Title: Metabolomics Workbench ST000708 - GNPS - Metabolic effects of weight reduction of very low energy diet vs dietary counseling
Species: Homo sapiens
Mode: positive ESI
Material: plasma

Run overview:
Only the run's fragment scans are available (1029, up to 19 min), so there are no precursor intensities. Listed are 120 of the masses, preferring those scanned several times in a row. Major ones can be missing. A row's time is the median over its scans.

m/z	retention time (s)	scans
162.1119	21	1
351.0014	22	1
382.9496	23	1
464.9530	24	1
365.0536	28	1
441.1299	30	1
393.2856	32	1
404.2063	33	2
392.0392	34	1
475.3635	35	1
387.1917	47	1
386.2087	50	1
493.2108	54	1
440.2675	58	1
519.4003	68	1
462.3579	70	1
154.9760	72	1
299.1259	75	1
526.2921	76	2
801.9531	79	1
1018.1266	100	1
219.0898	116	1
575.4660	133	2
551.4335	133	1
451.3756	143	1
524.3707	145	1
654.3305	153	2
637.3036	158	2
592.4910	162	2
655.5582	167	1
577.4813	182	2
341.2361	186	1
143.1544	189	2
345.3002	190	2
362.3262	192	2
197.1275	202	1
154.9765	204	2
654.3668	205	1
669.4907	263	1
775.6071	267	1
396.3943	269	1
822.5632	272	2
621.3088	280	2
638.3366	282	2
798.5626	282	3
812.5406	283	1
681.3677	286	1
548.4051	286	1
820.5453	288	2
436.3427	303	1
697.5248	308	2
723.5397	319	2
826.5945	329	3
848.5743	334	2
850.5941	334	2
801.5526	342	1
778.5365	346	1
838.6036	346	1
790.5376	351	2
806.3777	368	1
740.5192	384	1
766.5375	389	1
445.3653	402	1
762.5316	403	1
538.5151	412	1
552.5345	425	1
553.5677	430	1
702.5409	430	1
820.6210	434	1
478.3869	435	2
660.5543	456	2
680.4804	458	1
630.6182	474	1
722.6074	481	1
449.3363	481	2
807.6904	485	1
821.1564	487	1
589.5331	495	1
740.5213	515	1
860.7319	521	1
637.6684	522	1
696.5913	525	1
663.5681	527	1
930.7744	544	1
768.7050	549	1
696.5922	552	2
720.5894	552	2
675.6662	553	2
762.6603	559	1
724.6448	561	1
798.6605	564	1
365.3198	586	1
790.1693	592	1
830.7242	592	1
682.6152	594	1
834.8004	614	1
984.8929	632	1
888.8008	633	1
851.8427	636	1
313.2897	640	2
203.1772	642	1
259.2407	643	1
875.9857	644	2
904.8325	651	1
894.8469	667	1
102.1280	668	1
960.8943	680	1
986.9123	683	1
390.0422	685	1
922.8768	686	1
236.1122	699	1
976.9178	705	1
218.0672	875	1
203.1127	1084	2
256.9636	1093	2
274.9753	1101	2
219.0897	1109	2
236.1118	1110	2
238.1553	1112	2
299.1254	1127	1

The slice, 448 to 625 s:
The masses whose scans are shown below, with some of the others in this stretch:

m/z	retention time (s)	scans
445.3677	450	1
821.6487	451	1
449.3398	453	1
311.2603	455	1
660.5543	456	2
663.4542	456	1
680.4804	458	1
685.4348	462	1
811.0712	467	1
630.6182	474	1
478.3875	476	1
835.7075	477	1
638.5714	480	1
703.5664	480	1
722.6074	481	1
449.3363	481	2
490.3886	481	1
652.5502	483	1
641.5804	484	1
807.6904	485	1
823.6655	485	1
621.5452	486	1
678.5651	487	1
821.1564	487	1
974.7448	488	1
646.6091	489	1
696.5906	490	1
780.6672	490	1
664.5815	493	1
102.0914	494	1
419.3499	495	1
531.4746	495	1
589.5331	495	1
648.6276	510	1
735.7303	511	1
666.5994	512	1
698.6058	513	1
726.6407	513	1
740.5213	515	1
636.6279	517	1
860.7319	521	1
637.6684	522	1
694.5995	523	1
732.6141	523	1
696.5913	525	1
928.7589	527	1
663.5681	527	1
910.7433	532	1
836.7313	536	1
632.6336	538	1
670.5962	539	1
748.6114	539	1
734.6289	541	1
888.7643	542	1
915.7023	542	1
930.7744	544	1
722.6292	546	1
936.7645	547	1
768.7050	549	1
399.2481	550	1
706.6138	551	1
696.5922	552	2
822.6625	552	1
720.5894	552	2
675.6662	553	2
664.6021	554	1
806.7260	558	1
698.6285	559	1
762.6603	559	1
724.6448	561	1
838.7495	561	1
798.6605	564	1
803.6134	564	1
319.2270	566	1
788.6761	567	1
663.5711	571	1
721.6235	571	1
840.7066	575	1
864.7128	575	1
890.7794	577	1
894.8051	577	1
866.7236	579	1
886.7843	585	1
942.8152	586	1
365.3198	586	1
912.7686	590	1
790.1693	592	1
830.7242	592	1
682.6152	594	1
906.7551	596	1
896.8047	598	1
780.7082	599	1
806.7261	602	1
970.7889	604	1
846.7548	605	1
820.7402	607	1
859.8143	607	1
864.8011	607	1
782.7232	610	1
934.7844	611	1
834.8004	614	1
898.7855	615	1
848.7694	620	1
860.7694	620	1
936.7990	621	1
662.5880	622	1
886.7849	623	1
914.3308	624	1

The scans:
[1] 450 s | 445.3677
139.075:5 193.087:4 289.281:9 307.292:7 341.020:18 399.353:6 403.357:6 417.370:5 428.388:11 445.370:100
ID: Best ion formula, uncertain: C29H49O3+. A better scan would help confirm this.

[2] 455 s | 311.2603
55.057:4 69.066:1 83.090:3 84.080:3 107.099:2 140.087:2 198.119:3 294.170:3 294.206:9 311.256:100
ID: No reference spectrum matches. No confident formula. By mass alone: 84.080 C5H10N+. Possible markers: 84.080 (lysine or pipecolate immonium).

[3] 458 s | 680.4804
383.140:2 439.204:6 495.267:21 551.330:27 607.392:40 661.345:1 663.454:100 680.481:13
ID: [M+NH4]+ of C42H63O4P, probably Tris(2,4-di-tert-butylphenyl)phosphate, CC(C)(C)c1ccc(OP(=O)(Oc2ccc(C(C)(C)C)cc2C(C)(C)C)Oc2ccc(C(C)(C)C)cc2C(C)(C)C)c(C(C)(C)C)c1. Estimated probability 0.73. Class: Organic phosphoric acids and derivatives.
Ranked candidates for C42H63O4P [M+NH4]+: Tris(2,4-di-tert-butylphenyl)phosphate, CC(C)(C)c1ccc(OP(=O)(Oc2ccc(C(C)(C)C)cc2C(C)(C)C)Oc2ccc(C(C)(C)C)cc2C(C)(C)C)c(C(C)(C)C)c1, p=0.73; tris(3,5-ditert-butylphenyl) phosphate, CC(C)(C)c1cc(OP(=O)(Oc2cc(C(C)(C)C)cc(C(C)(C)C)c2)Oc2cc(C(C)(C)C)cc(C(C)(C)C)c2)cc(C(C)(C)C)c1, p=0.04; something else, p=0.23
Annotated peaks: 439.204 C26H32O4P+; 495.267 C30H40O4P+; 551.330 C34H48O4P+; 607.392 C38H56O4P+ (loss of C4H11N); 663.454 C42H64O4P+ (loss of NH3); 680.481 C42H67NO4P+ precursor

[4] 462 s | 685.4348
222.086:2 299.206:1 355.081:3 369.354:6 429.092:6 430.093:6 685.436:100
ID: Comes out with scan 3, and together they fit one molecule, C42H63O4P, as [M+NH4]+ there and [M+Na]+ here. So this ion is probably C42H63NaO4P+.

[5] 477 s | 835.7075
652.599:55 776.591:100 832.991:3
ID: Best ion formula, uncertain: C47H98N2O7P+. The selected precursor is its M+2 isotope peak.

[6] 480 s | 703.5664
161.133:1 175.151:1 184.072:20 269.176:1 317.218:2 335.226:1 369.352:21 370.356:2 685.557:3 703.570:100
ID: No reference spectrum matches. No confident formula. Precursor loses H2O to 685.557. By mass alone: 161.133 C12H17+.

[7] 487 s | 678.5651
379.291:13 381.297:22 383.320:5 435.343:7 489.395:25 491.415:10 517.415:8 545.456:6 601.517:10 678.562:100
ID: Best ion formula, uncertain: C41H76NO6+. Estimated probability 0.68.
Annotated peaks: 489.395 C31H53O4+; 517.415 C32H55NO4+•; 545.456 C35H61O4+; 601.517 C39H69O4+ (loss of C2H7NO2); 678.562 C41H76NO6+ precursor

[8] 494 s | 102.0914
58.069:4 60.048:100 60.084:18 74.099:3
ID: Best ion formula, uncertain: C5H12NO+. Some main peaks are unassigned, so the spectrum may be mixed.

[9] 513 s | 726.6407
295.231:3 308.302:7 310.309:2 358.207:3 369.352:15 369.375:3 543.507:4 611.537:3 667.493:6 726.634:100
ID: Best ion formula, uncertain: C47H84NO4+.

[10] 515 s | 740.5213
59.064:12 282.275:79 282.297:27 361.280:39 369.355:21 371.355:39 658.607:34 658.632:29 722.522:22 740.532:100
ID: Best ion formula, uncertain: C41H75NO8P+.

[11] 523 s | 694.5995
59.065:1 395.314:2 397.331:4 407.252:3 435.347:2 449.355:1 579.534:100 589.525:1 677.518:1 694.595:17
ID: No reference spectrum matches. Tentative formulas, best first: C42H80NO6+, score 0.48.

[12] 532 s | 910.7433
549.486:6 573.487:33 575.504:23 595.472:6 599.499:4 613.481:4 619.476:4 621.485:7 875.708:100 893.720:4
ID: Best ion formula, uncertain: C57H100NO7+.
Annotated peaks: 549.486 C35H65O4+; 573.487 C37H65O4+; 575.504 C37H67O4+; 595.472 C39H63O4+; 613.481 C39H65O5+; 621.485 C41H65O4+; 875.708 C57H95O6+ (loss of H2O + NH3)

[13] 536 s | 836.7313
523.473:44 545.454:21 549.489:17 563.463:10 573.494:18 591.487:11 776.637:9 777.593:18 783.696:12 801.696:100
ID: Best ion formula, uncertain: C51H98NO7+.
Annotated peaks: 523.473 C33H63O4+; 549.489 C35H65O4+; 591.487 C36H65NO5+•; 801.696 C51H93O6+ (loss of H2O + NH3)

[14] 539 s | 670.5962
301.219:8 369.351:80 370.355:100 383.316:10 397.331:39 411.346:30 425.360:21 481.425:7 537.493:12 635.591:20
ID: Best ion formula, uncertain: C40H80NO6+.

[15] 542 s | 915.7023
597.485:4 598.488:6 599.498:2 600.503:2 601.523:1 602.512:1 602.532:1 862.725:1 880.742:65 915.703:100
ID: Composition C57H96NaO7+; not identified further. Another ion of the same compound would help confirm this.

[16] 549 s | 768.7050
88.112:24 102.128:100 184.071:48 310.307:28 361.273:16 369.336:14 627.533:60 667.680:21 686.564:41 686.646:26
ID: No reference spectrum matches. No confident formula. By mass alone: 102.128 C6H16N+, 88.112 C5H14N+.

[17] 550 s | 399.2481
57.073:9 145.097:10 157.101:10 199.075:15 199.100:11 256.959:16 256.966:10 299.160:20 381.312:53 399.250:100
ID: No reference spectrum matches. No confident formula. By mass alone: 157.101 C12H13+.

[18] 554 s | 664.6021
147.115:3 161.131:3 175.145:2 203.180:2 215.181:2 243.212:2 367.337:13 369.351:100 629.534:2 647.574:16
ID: Fragments are those of a cholesteryl ester. Mass fits CE 18:3, C45H74O2, as [M+NH4]+. The chain is known only by its carbons and double bonds.
Annotated peaks: 367.337 C27H43+; 369.351 C27H45+; 647.574 C45H75O2+ (loss of NH3)

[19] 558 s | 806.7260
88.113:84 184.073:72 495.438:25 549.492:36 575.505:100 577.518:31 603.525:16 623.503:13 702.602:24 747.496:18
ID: The ion is best explained as C50H96NO6+.
Annotated peaks: 88.113 C5H14N+; 495.438 C31H59O4+; 575.505 C37H67O4+; 577.518 C37H69O4+; 603.525 C38H69NO4+•

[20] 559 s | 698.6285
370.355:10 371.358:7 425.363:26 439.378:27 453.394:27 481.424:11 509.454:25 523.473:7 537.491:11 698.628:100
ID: [M+NH4]+ of TG 39:0, C42H80O6 (rule-based lipid annotation).
Annotated peaks: 425.363 C26H49O4+; 439.378 C27H51O4+; 453.394 C28H53O4+; 481.424 C30H57O4+; 509.454 C32H61O4+; 523.473 C33H63O4+; 698.628 C42H84NO6+ precursor

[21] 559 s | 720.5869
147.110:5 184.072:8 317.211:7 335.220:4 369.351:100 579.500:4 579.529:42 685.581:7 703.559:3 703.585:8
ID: Tentatively CCCCCC(O)C=CC1C(=O)C=CC1CC=CCCCC(=O)OC1CCC2(C)C(=CCC3C2CCC2(C)C(C(C)CCCC(C)C)CCC32)C1 (C47H74O4, [M+NH4]+). Estimated probability 0.70. Class: Steroids and steroid derivatives.
Ranked candidates for C47H74O4 [M+NH4]+: CCCCCC(O)C=CC1C(=O)C=CC1CC=CCCCC(=O)OC1CCC2(C)C(=CCC3C2CCC2(C)C(C(C)CCCC(C)C)CCC32)C1, p=0.70; something else, p=0.30
Annotated peaks: 317.211 C20H29O3+; 335.220 C20H31O4+; 369.351 C27H45+

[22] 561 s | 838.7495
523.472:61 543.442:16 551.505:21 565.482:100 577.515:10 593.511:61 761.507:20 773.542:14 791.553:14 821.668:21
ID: Best ion formula, uncertain: C51H100NO7+.
Annotated peaks: 523.472 C33H63O4+; 551.505 C35H67O4+; 565.482 C35H65O5+; 577.515 C37H69O4+; 593.511 C37H69O5+

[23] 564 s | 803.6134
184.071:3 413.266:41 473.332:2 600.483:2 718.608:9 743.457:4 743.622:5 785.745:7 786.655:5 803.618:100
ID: Best ion formula, uncertain: C50H84NaO6+.
Annotated peaks: 718.608 C45H82O6+•; 743.622 C47H83O6+ (loss of C3HNa); 803.618 C50H84NaO6+ precursor

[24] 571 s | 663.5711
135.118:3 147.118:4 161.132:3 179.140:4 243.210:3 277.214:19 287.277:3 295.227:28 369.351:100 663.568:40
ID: Composition C45H75O3+; not identified further. Another ion of the same compound would help confirm this. Estimated probability 0.95.
Annotated peaks: 295.227 C18H31O3+; 369.351 C27H45+; 663.568 C45H75O3+ precursor

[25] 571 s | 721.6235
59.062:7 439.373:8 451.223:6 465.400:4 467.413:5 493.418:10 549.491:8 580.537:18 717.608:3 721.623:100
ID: Best ion formula, uncertain: C47H81N2O3+. Another ion of the same compound would help confirm this.

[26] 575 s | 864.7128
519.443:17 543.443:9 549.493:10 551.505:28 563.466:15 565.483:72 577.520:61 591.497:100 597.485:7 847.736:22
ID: Best ion formula, uncertain: C55H94NO6+.
Annotated peaks: 549.493 C38H63NO+•; 551.505 C35H67O4+; 563.466 C35H63O5+; 565.483 C35H65O5+; 577.520 C37H69O4+; 591.497 C37H67O5+; 597.485 C39H65O4+

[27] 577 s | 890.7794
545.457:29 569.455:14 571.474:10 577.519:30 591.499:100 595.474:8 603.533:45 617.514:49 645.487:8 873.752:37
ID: Ion C55H104NO7+, likely [M+NH4]+ of C55H100O7; structure open. Estimated probability 0.96. Class: Glycerolipids.
Annotated peaks: 545.457 C35H61O4+; 577.519 C37H69O4+; 591.499 C37H67O5+; 603.533 C39H71O4+; 617.514 C39H69O5+; 873.752 C55H101O7+ (loss of NH3)

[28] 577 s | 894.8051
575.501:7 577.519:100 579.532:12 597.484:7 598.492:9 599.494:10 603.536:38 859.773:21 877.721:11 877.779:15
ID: Best ion formula, uncertain: C55H108NO7+.
Annotated peaks: 577.519 C37H69O4+; 579.532 C37H71O4+; 859.773 C55H103O6+ (loss of H2O + NH3)

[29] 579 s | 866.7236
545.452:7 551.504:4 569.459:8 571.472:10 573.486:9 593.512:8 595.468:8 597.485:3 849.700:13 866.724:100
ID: Lipid: TG 52:7 (C55H92O6, [M+NH4]+). Sum composition; the individual chains are not resolved.
Annotated peaks: 551.504 C35H67O4+; 569.459 C37H61O4+; 571.472 C37H63O4+; 573.486 C37H65O4+; 593.512 C37H69O5+; 597.485 C39H65O4+; 849.700 C55H93O6+ (loss of NH3); 866.724 C55H96NO6+ precursor

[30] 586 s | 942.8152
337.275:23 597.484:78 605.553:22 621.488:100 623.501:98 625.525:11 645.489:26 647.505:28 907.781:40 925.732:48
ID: Best ion formula, uncertain: C57H109NNaO7+. Another ion of the same compound would help confirm this.

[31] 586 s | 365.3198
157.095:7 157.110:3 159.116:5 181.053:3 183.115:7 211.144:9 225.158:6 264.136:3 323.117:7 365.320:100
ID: Best ion formula, uncertain: C27H41+.

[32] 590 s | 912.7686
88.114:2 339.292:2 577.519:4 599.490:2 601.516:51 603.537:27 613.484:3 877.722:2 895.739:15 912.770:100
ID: Composition C57H102NO7+; not identified further. Estimated probability 0.99. Class: Glycerolipids.
Annotated peaks: 577.519 C37H69O4+; 599.490 C35H67O7+; 601.516 C39H69O4+; 613.484 C39H65O5+; 877.722 C57H97O6+ (loss of H2O + NH3); 895.739 C57H99O7+ (loss of NH3); 912.770 C57H102NO7+ precursor

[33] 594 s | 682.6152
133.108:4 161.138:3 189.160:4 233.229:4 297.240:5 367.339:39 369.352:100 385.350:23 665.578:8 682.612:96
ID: Probably CE 18:2;O, C45H76O3, as [M+NH4]+. A better scan would help confirm this. Estimated probability 0.87.
Annotated peaks: 369.352 C27H45+; 682.612 C45H80NO3+ precursor

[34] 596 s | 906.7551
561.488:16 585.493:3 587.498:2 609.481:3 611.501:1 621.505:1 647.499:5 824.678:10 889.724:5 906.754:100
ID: Composition C58H100NO6+; not identified further. Estimated probability 0.99. Class: Glycerolipids.
Annotated peaks: 561.488 C36H65O4+; 611.501 C40H67O4+; 621.505 C38H69O6+; 647.499 C43H67O4+; 824.678 C52H90NO6+ (loss of C6H10); 889.724 C58H97O6+ (loss of NH3); 906.754 C58H100NO6+ precursor

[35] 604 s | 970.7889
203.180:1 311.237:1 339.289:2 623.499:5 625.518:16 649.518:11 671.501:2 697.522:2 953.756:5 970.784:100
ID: [M+NH4]+ of TG 60:11, C63H100O6 (rule-based lipid annotation). Only the total of carbons and double bonds is known.
Annotated peaks: 339.289 C21H39O3+; 625.518 C41H69O4+; 649.518 C43H69O4+; 671.501 C45H67O4+; 697.522 C47H69O4+; 953.756 C63H101O6+ (loss of NH3); 970.784 C63H104NO6+ precursor

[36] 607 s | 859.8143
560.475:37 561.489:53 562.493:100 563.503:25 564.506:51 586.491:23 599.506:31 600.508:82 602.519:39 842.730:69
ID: Best ion formula, uncertain: C56H107O5+.

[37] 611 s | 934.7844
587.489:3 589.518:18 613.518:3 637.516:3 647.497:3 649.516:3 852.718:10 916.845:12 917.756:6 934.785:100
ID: Ion C60H104NO6+, likely [M+NH4]+ of C60H100O6; structure open. Estimated probability 0.98. Class: Glycerolipids.
Annotated peaks: 587.489 C37H65NO4+•; 589.518 C38H69O4+; 613.518 C40H69O4+; 637.516 C42H69O4+; 649.516 C43H69O4+; 917.756 C60H101O6+ (loss of NH3); 934.785 C60H104NO6+ precursor

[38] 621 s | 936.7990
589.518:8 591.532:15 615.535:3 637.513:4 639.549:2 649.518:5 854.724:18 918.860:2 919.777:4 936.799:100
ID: Composition C60H106NO6+; not identified further. Estimated probability 0.99. Class: Glycerolipids.
Annotated peaks: 589.518 C38H69O4+; 591.532 C38H71O4+; 615.535 C40H71O4+; 649.518 C43H69O4+; 854.724 C54H96NO6+ (loss of C6H10); 919.777 C60H103O6+ (loss of NH3); 936.799 C60H106NO6+ precursor

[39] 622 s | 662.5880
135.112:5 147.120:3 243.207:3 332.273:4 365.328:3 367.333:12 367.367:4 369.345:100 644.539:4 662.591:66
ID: Best ion formula, uncertain: C45H76NO2+. A better scan would help confirm this.

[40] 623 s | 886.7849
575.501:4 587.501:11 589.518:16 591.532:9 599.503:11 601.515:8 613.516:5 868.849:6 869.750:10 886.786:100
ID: Composition C56H104NO6+; not identified further. Estimated probability 0.98. Class: Glycerolipids.
Annotated peaks: 575.501 C37H67O4+; 587.501 C38H67O4+; 589.518 C38H69O4+; 591.532 C38H71O4+; 599.503 C39H67O4+; 613.516 C40H69O4+; 886.786 C56H104NO6+ precursor

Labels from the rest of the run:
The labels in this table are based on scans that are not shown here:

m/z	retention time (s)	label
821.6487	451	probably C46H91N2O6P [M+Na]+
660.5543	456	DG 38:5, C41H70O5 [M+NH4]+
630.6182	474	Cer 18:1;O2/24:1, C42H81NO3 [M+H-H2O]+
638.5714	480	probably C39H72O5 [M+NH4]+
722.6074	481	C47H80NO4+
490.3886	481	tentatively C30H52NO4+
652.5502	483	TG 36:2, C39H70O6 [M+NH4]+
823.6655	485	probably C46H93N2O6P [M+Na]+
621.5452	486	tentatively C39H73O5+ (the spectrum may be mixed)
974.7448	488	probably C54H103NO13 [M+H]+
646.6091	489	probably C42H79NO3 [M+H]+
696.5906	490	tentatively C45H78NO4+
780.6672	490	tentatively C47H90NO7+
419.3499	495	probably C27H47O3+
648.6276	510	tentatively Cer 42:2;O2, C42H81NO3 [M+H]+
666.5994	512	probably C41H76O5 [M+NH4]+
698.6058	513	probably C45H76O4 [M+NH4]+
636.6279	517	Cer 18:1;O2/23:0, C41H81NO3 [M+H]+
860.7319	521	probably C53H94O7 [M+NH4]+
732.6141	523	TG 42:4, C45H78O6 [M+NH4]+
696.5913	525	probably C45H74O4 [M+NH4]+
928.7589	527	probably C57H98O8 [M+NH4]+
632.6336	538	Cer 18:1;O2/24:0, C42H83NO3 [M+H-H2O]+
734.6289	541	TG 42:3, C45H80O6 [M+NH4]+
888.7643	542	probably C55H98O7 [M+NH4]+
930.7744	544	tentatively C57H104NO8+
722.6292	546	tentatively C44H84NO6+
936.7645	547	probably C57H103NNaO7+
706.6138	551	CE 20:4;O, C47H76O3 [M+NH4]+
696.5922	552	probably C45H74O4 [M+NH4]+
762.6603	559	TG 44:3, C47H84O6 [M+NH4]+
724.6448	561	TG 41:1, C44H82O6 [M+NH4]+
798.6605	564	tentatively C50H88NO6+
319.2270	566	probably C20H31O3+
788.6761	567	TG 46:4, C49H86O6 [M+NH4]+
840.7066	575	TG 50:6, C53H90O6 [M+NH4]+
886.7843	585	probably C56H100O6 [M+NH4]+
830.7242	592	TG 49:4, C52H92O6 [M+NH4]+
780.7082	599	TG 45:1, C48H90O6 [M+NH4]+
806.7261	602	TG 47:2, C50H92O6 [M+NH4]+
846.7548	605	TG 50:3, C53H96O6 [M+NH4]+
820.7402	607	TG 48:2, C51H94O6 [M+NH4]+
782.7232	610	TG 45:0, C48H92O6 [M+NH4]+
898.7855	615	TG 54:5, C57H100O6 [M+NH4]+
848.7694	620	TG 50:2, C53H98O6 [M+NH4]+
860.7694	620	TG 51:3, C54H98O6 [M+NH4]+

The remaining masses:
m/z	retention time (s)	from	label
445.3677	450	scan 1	tentatively C29H49O3+
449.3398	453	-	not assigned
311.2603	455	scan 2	not assigned
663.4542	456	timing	probably [M+H]+ of the molecule that gives 680.4804 (likely Tris(2,4-di-tert-butylphenyl)phosphate), usually a lab contaminant
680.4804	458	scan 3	likely Tris(2,4-di-tert-butylphenyl)phosphate, C42H63O4P [M+NH4]+, usually a lab contaminant
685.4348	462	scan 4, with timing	probably [M+Na]+ of the molecule that gives 680.4804 (likely Tris(2,4-di-tert-butylphenyl)phosphate), usually a lab contaminant
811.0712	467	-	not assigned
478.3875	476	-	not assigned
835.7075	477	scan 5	perhaps an isotope peak of C47H98N2O7P+
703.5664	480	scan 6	not assigned
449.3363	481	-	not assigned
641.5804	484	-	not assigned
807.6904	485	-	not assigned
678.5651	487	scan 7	tentatively C41H76NO6+
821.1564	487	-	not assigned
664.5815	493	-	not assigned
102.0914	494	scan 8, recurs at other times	tentatively C5H12NO+ (the spectrum may be mixed) (perhaps background, or a peak's tail)
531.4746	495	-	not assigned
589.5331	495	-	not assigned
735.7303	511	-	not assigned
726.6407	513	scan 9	tentatively C47H84NO4+
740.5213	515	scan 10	tentatively C41H75NO8P+
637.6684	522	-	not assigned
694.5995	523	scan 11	not assigned
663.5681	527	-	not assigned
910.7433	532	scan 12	tentatively C57H100NO7+
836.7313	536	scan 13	tentatively C51H98NO7+
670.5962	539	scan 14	tentatively C40H80NO6+
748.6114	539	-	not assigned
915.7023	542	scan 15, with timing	probably C57H96NaO7+, though it may just be [M+2Na-H]+ of the molecule that gives 888.7643 (C55H98O7)
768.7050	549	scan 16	not assigned
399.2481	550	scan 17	not assigned
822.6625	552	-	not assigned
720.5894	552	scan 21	tentatively CCCCCC(O)C=CC1C(=O)C=CC1CC=CCCCC(=O)OC1CCC2(C)C(=CCC3C2CCC2(C)C(C(C)CCCC(C)C)CCC32)C1, C47H74O4 [M+NH4]+
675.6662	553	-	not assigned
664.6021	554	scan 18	CE 18:3, C45H74O2 [M+NH4]+
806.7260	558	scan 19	C50H96NO6+
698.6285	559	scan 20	TG 39:0, C42H80O6 [M+NH4]+
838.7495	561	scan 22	tentatively C51H100NO7+
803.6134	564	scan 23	tentatively C50H84NaO6+
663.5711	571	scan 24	probably C45H75O3+
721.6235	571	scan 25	tentatively C47H81N2O3+
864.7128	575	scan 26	tentatively C55H94NO6+
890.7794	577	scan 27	probably C55H100O7 [M+NH4]+
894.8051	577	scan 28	tentatively C55H108NO7+
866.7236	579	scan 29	TG 52:7, C55H92O6 [M+NH4]+
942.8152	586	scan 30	tentatively C57H109NNaO7+
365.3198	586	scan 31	tentatively C27H41+
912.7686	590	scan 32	C57H102NO7+
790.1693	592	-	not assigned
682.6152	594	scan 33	likely CE 18:2;O, C45H76O3 [M+NH4]+
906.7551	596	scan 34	C58H100NO6+
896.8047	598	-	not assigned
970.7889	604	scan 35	TG 60:11, C63H100O6 [M+NH4]+
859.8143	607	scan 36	tentatively C56H107O5+
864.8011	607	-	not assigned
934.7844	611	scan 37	probably C60H100O6 [M+NH4]+
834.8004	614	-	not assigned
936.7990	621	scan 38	C60H106NO6+
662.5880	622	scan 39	tentatively C45H76NO2+
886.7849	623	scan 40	C56H104NO6+
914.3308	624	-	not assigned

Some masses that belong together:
- At 458 s, 3 masses probably come from one molecule, likely Tris(2,4-di-tert-butylphenyl)phosphate (C42H63O4P), usually a lab contaminant: 680.4804 [M+NH4]+, 663.4542 [M+H]+ and 685.4348 [M+Na]+.